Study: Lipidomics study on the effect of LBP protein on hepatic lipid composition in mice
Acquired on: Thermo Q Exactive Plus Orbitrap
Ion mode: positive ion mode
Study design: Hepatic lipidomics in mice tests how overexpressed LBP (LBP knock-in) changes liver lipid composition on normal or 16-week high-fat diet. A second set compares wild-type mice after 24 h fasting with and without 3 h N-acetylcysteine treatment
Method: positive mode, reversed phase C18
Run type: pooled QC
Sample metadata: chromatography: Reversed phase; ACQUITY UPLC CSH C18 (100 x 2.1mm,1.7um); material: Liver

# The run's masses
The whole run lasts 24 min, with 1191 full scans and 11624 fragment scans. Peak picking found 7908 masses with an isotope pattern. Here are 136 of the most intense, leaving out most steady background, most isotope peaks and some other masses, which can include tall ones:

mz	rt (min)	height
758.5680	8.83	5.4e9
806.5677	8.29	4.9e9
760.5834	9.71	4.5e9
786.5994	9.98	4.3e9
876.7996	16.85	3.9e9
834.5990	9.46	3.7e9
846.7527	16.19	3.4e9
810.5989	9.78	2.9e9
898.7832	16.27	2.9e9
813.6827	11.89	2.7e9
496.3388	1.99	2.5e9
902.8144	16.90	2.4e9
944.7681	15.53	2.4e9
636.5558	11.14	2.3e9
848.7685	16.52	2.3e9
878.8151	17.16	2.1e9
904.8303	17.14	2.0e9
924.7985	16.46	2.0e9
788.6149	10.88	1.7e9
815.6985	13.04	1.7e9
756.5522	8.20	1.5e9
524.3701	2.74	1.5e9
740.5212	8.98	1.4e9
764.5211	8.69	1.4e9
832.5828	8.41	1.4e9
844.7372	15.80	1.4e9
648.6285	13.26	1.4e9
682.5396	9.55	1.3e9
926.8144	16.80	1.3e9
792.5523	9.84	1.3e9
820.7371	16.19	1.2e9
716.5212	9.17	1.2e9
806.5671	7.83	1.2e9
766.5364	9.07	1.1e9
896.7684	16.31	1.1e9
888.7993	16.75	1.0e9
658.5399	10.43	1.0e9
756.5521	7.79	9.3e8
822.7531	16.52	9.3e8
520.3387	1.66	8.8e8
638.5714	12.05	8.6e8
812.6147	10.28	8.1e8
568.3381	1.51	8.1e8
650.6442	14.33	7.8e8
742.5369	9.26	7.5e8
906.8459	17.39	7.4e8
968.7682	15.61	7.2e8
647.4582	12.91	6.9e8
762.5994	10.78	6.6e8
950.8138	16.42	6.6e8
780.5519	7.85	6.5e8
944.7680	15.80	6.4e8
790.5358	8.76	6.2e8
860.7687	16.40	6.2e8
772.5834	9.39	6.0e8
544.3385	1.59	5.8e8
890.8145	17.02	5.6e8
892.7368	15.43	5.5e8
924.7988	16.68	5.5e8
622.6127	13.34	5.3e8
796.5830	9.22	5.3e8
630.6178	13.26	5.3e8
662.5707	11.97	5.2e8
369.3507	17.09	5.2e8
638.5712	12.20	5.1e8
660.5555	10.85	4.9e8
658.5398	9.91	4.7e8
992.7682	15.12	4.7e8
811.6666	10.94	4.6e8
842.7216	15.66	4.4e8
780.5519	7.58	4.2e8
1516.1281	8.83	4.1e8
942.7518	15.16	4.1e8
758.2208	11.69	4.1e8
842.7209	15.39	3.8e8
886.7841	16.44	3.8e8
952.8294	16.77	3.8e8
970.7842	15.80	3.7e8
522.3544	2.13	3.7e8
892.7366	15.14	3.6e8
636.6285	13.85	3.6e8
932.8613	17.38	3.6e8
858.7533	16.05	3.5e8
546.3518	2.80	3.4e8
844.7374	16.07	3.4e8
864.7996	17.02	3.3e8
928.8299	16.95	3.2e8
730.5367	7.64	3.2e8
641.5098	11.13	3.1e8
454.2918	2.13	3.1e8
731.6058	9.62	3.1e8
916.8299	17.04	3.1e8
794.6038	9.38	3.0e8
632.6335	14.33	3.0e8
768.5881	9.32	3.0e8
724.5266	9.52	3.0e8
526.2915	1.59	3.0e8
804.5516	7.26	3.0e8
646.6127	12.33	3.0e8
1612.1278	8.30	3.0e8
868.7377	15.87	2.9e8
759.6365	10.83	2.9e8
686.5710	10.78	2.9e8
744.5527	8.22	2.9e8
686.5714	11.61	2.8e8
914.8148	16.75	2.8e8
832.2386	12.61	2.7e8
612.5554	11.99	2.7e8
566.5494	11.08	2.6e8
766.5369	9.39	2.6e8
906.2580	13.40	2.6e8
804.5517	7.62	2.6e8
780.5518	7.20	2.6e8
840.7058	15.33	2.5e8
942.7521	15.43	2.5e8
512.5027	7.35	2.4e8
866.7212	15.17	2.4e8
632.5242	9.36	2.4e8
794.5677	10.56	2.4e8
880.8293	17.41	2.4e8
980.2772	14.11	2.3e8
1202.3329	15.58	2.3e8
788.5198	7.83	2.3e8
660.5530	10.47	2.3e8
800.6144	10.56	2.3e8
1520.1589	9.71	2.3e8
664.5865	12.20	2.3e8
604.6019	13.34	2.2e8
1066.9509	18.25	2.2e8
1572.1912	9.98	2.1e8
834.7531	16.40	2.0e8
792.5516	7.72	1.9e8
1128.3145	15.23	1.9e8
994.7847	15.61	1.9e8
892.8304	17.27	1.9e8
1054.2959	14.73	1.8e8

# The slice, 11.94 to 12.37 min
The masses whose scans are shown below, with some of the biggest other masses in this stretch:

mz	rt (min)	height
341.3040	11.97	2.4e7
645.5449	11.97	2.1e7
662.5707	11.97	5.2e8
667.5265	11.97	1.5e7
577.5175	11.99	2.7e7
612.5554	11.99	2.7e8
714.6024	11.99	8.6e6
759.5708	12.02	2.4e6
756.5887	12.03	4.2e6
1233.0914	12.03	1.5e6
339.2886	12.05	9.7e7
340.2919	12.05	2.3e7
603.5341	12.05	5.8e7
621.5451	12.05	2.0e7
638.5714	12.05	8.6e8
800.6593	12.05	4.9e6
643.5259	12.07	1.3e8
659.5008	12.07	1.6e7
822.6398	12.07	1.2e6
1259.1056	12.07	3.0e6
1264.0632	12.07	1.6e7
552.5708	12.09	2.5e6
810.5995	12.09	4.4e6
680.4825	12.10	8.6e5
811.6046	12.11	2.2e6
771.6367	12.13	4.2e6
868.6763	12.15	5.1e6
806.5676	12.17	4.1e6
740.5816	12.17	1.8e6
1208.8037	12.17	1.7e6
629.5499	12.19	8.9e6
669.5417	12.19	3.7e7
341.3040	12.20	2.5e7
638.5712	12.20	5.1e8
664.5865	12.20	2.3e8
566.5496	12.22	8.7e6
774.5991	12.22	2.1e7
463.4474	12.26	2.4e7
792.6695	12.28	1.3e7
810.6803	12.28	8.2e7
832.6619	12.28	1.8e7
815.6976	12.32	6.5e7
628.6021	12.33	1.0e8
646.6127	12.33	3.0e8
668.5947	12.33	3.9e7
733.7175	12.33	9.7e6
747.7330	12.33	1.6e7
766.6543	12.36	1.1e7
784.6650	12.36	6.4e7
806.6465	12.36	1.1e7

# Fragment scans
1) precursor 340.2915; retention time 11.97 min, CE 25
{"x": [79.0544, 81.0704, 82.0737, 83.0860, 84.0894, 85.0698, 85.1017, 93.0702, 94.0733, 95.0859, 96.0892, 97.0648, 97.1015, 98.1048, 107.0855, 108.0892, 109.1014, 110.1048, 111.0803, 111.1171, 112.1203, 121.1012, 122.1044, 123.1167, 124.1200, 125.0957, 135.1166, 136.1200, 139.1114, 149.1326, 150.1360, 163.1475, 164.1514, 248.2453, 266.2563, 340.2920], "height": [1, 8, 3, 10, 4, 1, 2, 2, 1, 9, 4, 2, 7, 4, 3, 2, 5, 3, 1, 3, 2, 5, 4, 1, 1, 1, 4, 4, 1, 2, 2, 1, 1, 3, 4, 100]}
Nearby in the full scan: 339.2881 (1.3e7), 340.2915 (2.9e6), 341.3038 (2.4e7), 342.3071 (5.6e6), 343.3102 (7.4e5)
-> [M+H-H2O]+ of MG 18:1, C21H40O4. What was isolated is the M+1 isotope of that ion.

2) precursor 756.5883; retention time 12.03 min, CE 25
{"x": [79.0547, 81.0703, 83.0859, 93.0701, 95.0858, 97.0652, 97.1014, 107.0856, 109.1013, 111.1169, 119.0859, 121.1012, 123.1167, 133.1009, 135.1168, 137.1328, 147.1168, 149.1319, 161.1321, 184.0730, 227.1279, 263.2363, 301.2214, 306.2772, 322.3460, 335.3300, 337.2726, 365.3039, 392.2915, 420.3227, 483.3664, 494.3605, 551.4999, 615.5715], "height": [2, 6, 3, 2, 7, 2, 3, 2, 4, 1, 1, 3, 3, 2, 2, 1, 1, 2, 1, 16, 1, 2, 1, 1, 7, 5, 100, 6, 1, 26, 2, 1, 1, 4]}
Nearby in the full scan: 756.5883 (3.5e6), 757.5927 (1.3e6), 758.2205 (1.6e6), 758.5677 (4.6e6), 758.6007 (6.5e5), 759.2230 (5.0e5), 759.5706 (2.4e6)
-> The ion is C43H83NO7P+.

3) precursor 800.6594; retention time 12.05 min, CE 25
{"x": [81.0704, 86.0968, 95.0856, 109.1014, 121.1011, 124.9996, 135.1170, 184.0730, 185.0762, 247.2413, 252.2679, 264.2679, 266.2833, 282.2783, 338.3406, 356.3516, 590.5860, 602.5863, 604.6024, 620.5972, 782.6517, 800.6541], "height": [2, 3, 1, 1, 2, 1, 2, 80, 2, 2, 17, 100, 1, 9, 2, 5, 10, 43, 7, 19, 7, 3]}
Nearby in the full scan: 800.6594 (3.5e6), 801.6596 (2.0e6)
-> [M+H]+ of HexCer 40:1;O3, C46H89NO9; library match, given at the level the spectrum supports. Sum composition; the individual chains are not resolved.
Assigned peaks:
- m/z 590.5860 C39H76NO2+
- m/z 602.5863 C40H76NO2+ loss of C6H14O7
- m/z 620.5972 C40H78NO3+ loss of C6H12O6
- m/z 800.6541 C46H90NO9+ precursor

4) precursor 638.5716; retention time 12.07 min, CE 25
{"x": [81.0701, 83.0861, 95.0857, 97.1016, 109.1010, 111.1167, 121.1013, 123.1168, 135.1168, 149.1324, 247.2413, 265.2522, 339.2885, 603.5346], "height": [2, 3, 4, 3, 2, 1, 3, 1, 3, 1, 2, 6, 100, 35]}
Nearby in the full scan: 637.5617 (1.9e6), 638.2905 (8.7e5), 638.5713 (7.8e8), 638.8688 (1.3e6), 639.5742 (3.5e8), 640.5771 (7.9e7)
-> DG 18:1_18:1, C39H72O5, [M+NH4]+; diacylglycerol by its class-specific fragments.
Assigned peaks:
- m/z 265.2522 C18H33O+
- m/z 603.5346 C39H71O4+ loss of H2O + NH3

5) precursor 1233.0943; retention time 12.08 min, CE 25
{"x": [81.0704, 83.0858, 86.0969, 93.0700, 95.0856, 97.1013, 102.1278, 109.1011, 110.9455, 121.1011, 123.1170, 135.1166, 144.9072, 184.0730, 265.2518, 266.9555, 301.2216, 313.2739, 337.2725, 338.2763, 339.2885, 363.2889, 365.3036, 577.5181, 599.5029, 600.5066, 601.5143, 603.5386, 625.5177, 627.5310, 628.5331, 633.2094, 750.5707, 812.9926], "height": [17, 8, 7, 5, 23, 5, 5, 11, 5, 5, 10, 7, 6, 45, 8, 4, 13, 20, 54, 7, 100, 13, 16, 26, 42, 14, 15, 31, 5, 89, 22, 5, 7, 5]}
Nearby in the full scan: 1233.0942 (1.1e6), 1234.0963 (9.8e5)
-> Fragments with one fitting formula: 135.1166 C10H15+, 123.1170 C9H15+, 109.1011 C8H13+, 95.0856 C7H11+, 86.0969 C5H12N+, 83.0858 C6H11+, 81.0704 C6H9+.

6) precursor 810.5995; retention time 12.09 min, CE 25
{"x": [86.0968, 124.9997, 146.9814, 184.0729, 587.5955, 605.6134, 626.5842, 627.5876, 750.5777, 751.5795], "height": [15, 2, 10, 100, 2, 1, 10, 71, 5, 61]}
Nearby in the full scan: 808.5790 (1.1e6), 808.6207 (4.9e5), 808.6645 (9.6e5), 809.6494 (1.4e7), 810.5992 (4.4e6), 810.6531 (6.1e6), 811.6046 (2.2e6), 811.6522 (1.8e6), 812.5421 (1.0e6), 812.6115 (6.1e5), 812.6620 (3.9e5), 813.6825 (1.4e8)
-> Ion C46H85NO8P+, likely [M+H]+ of C46H84NO8P; structure open. Likely class: Glycerophospholipids. The spectrum may be mixed.
Assigned peaks:
- m/z 86.0968 C5H12N+
- m/z 184.0729 C5H15NO4P+

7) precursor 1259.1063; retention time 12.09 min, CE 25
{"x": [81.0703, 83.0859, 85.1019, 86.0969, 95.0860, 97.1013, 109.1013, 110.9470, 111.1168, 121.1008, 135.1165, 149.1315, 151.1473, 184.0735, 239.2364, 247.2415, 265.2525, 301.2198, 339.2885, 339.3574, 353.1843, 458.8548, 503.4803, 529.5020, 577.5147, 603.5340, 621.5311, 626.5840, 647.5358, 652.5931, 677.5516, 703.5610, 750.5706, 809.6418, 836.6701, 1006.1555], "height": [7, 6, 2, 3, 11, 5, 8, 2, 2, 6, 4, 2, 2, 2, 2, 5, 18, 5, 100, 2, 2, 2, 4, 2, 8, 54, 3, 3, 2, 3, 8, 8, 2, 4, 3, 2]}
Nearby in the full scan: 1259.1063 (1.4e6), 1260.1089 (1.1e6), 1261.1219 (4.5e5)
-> Elutes with scan 4, and the two masses fit one molecule, C39H72O5, as [M+NH4]+ there and [2M+NH4]+ here. So this ion is probably C78H148NO10+.

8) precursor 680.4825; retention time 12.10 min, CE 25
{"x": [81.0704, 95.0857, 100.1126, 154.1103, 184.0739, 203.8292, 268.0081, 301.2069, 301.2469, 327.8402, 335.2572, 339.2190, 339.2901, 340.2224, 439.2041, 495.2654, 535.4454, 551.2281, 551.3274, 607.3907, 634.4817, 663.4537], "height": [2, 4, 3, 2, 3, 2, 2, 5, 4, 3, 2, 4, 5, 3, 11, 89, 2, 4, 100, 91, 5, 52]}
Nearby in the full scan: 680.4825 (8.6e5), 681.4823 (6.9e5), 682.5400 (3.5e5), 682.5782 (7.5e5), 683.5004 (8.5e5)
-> Likely Tris(2,4-di-tert-butylphenyl)phosphate, CC(C)(C)c1ccc(OP(=O)(Oc2ccc(C(C)(C)C)cc2C(C)(C)C)Oc2ccc(C(C)(C)C)cc2C(C)(C)C)c(C(C)(C)C)c1 or a close isomer (C42H63O4P, [M+NH4]+). Likely class: Organic phosphoric acids and derivatives.
Assigned peaks:
- m/z 95.0857 C7H11+
- m/z 439.2041 C26H32O4P+
- m/z 495.2654 C30H40O4P+ loss of C12H27N
- m/z 551.3274 C34H48O4P+ loss of C8H19N
- m/z 607.3907 C38H56O4P+ loss of C4H11N
- m/z 663.4537 C42H64O4P+ loss of NH3
Candidates for C42H63O4P [M+NH4]+, with the chance of each:
- 0.35 Tris(2,4-di-tert-butylphenyl)phosphate, CC(C)(C)c1ccc(OP(=O)(Oc2ccc(C(C)(C)C)cc2C(C)(C)C)Oc2ccc(C(C)(C)C)cc2C(C)(C)C)c(C(C)(C)C)c1
- 0.04 tris(3,5-ditert-butylphenyl) phosphate, CC(C)(C)c1cc(OP(=O)(Oc2cc(C(C)(C)C)cc(C(C)(C)C)c2)Oc2cc(C(C)(C)C)cc(C(C)(C)C)c2)cc(C(C)(C)C)c1
- 0.61 not listed

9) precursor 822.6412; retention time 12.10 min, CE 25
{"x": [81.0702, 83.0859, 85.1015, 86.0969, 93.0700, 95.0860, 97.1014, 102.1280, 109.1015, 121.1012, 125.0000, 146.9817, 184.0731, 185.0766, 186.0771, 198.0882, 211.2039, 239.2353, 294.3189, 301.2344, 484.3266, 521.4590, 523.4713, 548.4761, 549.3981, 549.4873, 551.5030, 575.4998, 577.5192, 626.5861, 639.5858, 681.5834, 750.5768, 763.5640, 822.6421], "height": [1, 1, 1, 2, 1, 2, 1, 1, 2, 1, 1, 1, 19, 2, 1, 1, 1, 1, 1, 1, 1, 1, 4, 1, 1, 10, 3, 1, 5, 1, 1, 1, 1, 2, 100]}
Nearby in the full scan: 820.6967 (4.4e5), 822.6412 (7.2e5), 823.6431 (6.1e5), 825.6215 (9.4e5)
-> Comes out with scan 3, and together they fit one molecule, C46H89NO9, as [M+H]+ there and [M+Na]+ here. From this scan alone: Fragments with one fitting formula: 109.1015 C8H13+, 95.0860 C7H11+, 86.0969 C5H12N+, 85.1015 C6H13+, 83.0859 C6H11+, 81.0702 C6H9+.

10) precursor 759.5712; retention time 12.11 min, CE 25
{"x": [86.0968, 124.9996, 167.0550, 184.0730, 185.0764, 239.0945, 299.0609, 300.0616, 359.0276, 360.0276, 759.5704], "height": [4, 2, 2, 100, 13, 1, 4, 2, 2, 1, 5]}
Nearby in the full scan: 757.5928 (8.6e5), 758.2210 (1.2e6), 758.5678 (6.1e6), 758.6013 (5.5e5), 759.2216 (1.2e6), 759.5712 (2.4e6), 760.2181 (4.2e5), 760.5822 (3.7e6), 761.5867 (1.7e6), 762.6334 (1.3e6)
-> Likely the lipid PC 34:2 (C42H80NO8P, [M+H]+). What was isolated is the M+1 isotope of that ion.

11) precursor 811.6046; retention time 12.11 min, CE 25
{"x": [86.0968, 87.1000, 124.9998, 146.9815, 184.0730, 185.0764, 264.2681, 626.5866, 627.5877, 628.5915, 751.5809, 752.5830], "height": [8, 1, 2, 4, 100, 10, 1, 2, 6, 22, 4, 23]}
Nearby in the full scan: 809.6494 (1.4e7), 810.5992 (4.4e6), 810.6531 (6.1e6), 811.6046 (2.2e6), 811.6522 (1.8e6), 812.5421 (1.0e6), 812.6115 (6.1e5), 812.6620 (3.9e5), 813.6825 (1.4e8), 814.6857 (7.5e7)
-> Likely the lipid PC 38:4 (C46H84NO8P, [M+H]+). What was isolated is the M+1 isotope of that ion.

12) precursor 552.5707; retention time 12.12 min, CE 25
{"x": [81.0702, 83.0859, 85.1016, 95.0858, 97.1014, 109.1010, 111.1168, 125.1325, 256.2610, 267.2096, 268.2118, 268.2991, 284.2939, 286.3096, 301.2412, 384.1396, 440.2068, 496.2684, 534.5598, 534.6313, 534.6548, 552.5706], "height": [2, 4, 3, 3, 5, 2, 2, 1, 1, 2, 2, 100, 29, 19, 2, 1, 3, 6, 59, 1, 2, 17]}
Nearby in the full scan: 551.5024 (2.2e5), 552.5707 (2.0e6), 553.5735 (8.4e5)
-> Tentative composition C36H74NO2+. The call may need more than this one scan.

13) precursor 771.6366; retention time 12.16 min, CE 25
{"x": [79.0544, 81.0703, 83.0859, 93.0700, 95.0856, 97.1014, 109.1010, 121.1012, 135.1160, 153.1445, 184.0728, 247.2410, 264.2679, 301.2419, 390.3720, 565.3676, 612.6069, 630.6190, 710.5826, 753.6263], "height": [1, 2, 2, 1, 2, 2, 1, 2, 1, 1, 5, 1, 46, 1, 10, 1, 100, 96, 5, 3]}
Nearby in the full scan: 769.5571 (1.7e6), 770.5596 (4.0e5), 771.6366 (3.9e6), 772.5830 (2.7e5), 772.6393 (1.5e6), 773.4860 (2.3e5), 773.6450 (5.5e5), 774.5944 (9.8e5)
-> The ion is C44H88N2O6P+.

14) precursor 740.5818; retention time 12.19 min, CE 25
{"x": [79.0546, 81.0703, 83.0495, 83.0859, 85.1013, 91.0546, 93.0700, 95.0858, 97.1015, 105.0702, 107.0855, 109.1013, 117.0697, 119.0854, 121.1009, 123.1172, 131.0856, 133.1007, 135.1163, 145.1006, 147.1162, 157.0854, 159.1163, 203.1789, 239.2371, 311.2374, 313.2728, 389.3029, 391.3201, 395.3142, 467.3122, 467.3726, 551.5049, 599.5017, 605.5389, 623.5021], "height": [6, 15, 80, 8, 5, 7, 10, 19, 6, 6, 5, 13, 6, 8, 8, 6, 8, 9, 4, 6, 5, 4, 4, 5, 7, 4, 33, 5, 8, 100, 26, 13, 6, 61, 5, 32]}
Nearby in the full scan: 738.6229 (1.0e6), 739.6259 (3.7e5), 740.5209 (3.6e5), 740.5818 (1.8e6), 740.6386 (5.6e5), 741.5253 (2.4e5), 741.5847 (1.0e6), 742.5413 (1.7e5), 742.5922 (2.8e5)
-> Fragments with one fitting formula: 131.0856 C10H11+, 123.1172 C9H15+, 121.1009 C9H13+, 119.0854 C9H11+, 117.0697 C9H9+, 109.1013 C8H13+, 107.0855 C8H11+, 105.0702 C8H9+, 97.1015 C7H13+, 95.0858 C7H11+, 93.0700 C7H9+, 91.0546 C7H7+, 85.1013 C6H13+, 83.0859 C6H11+, 83.0495 C5H7O+, 81.0703 C6H9+, 79.0546 C6H7+.

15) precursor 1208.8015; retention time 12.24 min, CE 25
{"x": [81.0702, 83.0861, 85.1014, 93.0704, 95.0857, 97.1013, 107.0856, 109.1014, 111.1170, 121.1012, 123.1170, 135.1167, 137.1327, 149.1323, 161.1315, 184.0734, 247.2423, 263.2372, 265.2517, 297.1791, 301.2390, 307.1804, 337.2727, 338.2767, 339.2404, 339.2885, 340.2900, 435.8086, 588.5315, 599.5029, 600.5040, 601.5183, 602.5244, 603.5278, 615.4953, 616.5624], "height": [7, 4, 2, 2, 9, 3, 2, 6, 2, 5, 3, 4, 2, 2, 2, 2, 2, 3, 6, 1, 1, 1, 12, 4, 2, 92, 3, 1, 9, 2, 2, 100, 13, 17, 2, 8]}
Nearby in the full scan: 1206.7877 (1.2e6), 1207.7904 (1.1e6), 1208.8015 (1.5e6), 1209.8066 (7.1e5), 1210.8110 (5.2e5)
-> Tentative composition C63H120NO16P2+. Some main peaks are unassigned, so the spectrum may be mixed.

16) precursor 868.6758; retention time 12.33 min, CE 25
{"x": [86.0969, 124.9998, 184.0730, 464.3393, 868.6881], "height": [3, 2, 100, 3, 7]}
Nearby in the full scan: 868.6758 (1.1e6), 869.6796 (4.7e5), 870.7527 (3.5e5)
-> [M+H]+ of PC 42:3, C50H94NO8P.
Assigned peaks:
- m/z 184.0730 C5H15NO4P+
- m/z 868.6881 C50H95NO8P+ precursor

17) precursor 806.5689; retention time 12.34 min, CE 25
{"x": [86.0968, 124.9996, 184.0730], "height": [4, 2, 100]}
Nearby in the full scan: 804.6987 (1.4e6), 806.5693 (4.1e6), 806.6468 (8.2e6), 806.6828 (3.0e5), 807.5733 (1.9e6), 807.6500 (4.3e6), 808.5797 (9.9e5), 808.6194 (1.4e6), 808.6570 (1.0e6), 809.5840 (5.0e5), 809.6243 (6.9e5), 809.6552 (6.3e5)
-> [M+H]+ of PC 38:6, C46H80NO8P.
Assigned peaks:
- m/z 86.0968 C5H12N+
- m/z 184.0730 C5H15NO4P+

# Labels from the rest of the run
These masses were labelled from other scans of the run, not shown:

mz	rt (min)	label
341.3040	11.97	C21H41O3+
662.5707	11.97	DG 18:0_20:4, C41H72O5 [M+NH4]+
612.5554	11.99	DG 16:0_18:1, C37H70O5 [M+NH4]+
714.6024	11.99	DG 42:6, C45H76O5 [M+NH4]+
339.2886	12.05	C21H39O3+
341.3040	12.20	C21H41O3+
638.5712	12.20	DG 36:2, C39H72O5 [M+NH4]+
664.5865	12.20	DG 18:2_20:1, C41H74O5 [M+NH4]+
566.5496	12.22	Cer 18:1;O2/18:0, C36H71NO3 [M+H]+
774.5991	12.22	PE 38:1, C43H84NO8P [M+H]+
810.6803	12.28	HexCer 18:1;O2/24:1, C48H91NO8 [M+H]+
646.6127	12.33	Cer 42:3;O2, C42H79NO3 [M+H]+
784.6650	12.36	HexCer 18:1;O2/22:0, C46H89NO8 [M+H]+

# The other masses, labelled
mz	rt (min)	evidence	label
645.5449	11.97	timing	probably [M+H]+ of the molecule that gives 662.5707 (DG 18:0_20:4)
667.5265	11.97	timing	probably [M+Na]+ of the molecule that gives 662.5707 (DG 18:0_20:4)
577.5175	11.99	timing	probably [M+H-H2O]+ of the molecule that gives 612.5554 (DG 16:0_18:1)
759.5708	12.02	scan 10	perhaps an isotope peak of C42H81NO8P+
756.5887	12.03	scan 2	probably C43H83NO7P+
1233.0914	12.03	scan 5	no label
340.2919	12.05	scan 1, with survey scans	probably an isotope peak of 339.2886
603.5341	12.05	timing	probably [M+H-H2O]+ of the molecule that gives 638.5714 (DG 18:1_18:1)
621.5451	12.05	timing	probably [M+H]+ of the molecule that gives 638.5714 (DG 18:1_18:1)
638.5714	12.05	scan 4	DG 18:1_18:1, C39H72O5 [M+NH4]+
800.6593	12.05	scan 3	putatively HexCer 40:1;O3, C46H89NO9 [M+H]+
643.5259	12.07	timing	probably [M+Na]+ of the molecule that gives 638.5714 (DG 18:1_18:1)
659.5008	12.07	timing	probably [M+K]+ of the molecule that gives 638.5714 (DG 18:1_18:1)
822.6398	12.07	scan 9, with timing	probably [M+Na]+ of the molecule that gives 800.6593 (putatively HexCer 40:1;O3)
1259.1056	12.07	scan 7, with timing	probably [2M+NH4]+ of the molecule that gives 638.5714 (DG 18:1_18:1)
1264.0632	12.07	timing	probably [2M+Na]+ of the molecule that gives 638.5714 (DG 18:1_18:1)
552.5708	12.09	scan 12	tentatively C36H74NO2+
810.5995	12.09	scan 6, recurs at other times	probably C46H84NO8P [M+H]+ (the spectrum may be mixed) (perhaps background, or a peak's tail)
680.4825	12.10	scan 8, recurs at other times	likely Tris(2,4-di-tert-butylphenyl)phosphate or an isomer, C42H63O4P [M+NH4]+, usually a lab contaminant (perhaps background, or a peak's tail)
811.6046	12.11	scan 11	perhaps an isotope peak of C46H85NO8P+
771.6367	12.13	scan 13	probably C44H88N2O6P+
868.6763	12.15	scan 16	PC 42:3, C50H94NO8P [M+H]+
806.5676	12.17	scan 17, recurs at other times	PC 38:6, C46H80NO8P [M+H]+ (perhaps background, or a peak's tail)
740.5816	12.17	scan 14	no label
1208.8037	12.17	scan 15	tentatively C63H120NO16P2+ (the spectrum may be mixed)
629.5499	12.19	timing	probably [M+H-H2O]+ of the molecule that gives 664.5865 (DG 18:2_20:1)
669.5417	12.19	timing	probably [M+Na]+ of the molecule that gives 664.5865 (DG 18:2_20:1)
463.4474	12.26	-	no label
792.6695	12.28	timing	probably [M+H-H2O]+ of the molecule that gives 810.6803 (HexCer 18:1;O2/24:1)
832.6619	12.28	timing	probably [M+Na]+ of the molecule that gives 810.6803 (HexCer 18:1;O2/24:1)
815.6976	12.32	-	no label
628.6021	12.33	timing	probably [M+H-H2O]+ of the molecule that gives 646.6127 (Cer 42:3;O2)
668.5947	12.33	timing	probably [M+Na]+ of the molecule that gives 646.6127 (Cer 42:3;O2)
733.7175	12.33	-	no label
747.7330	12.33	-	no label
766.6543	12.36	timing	probably [M+H-H2O]+ of the molecule that gives 784.6650 (HexCer 18:1;O2/22:0)
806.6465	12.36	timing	probably [M+Na]+ of the molecule that gives 784.6650 (HexCer 18:1;O2/22:0)

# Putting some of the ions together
- At 11.97 min, 3 masses probably come from one molecule, DG 18:0_20:4 (C41H72O5): 662.5707 [M+NH4]+, 645.5449 [M+H]+ and 667.5265 [M+Na]+.
- At 11.99 min, 2 masses probably come from one molecule, DG 16:0_18:1 (C37H70O5): 612.5554 [M+NH4]+ and 577.5175 [M+H-H2O]+.
- At 12.05 min, 7 masses probably come from one molecule, DG 18:1_18:1 (C39H72O5): 638.5714 [M+NH4]+, 621.5451 [M+H]+, 643.5259 [M+Na]+, 659.5008 [M+K]+, 603.5341 [M+H-H2O]+, 1264.0632 [2M+Na]+ and 1259.1056 [2M+NH4]+.
- At 12.05 min, 2 masses probably come from one molecule, putatively HexCer 40:1;O3 (C46H89NO9): 800.6593 [M+H]+ and 822.6398 [M+Na]+.
- At 12.20 min, 3 masses probably come from one molecule, DG 18:2_20:1 (C41H74O5): 664.5865 [M+NH4]+, 669.5417 [M+Na]+ and 629.5499 [M+H-H2O]+.
- At 12.28 min, 3 masses probably come from one molecule, HexCer 18:1;O2/24:1 (C48H91NO8): 810.6803 [M+H]+, 832.6619 [M+Na]+ and 792.6695 [M+H-H2O]+.
- At 12.33 min, 3 masses probably come from one molecule, Cer 42:3;O2 (C42H79NO3): 646.6127 [M+H]+, 668.5947 [M+Na]+ and 628.6021 [M+H-H2O]+.
- At 12.36 min, 3 masses probably come from one molecule, HexCer 18:1;O2/22:0 (C46H89NO8): 784.6650 [M+H]+, 806.6465 [M+Na]+ and 766.6543 [M+H-H2O]+.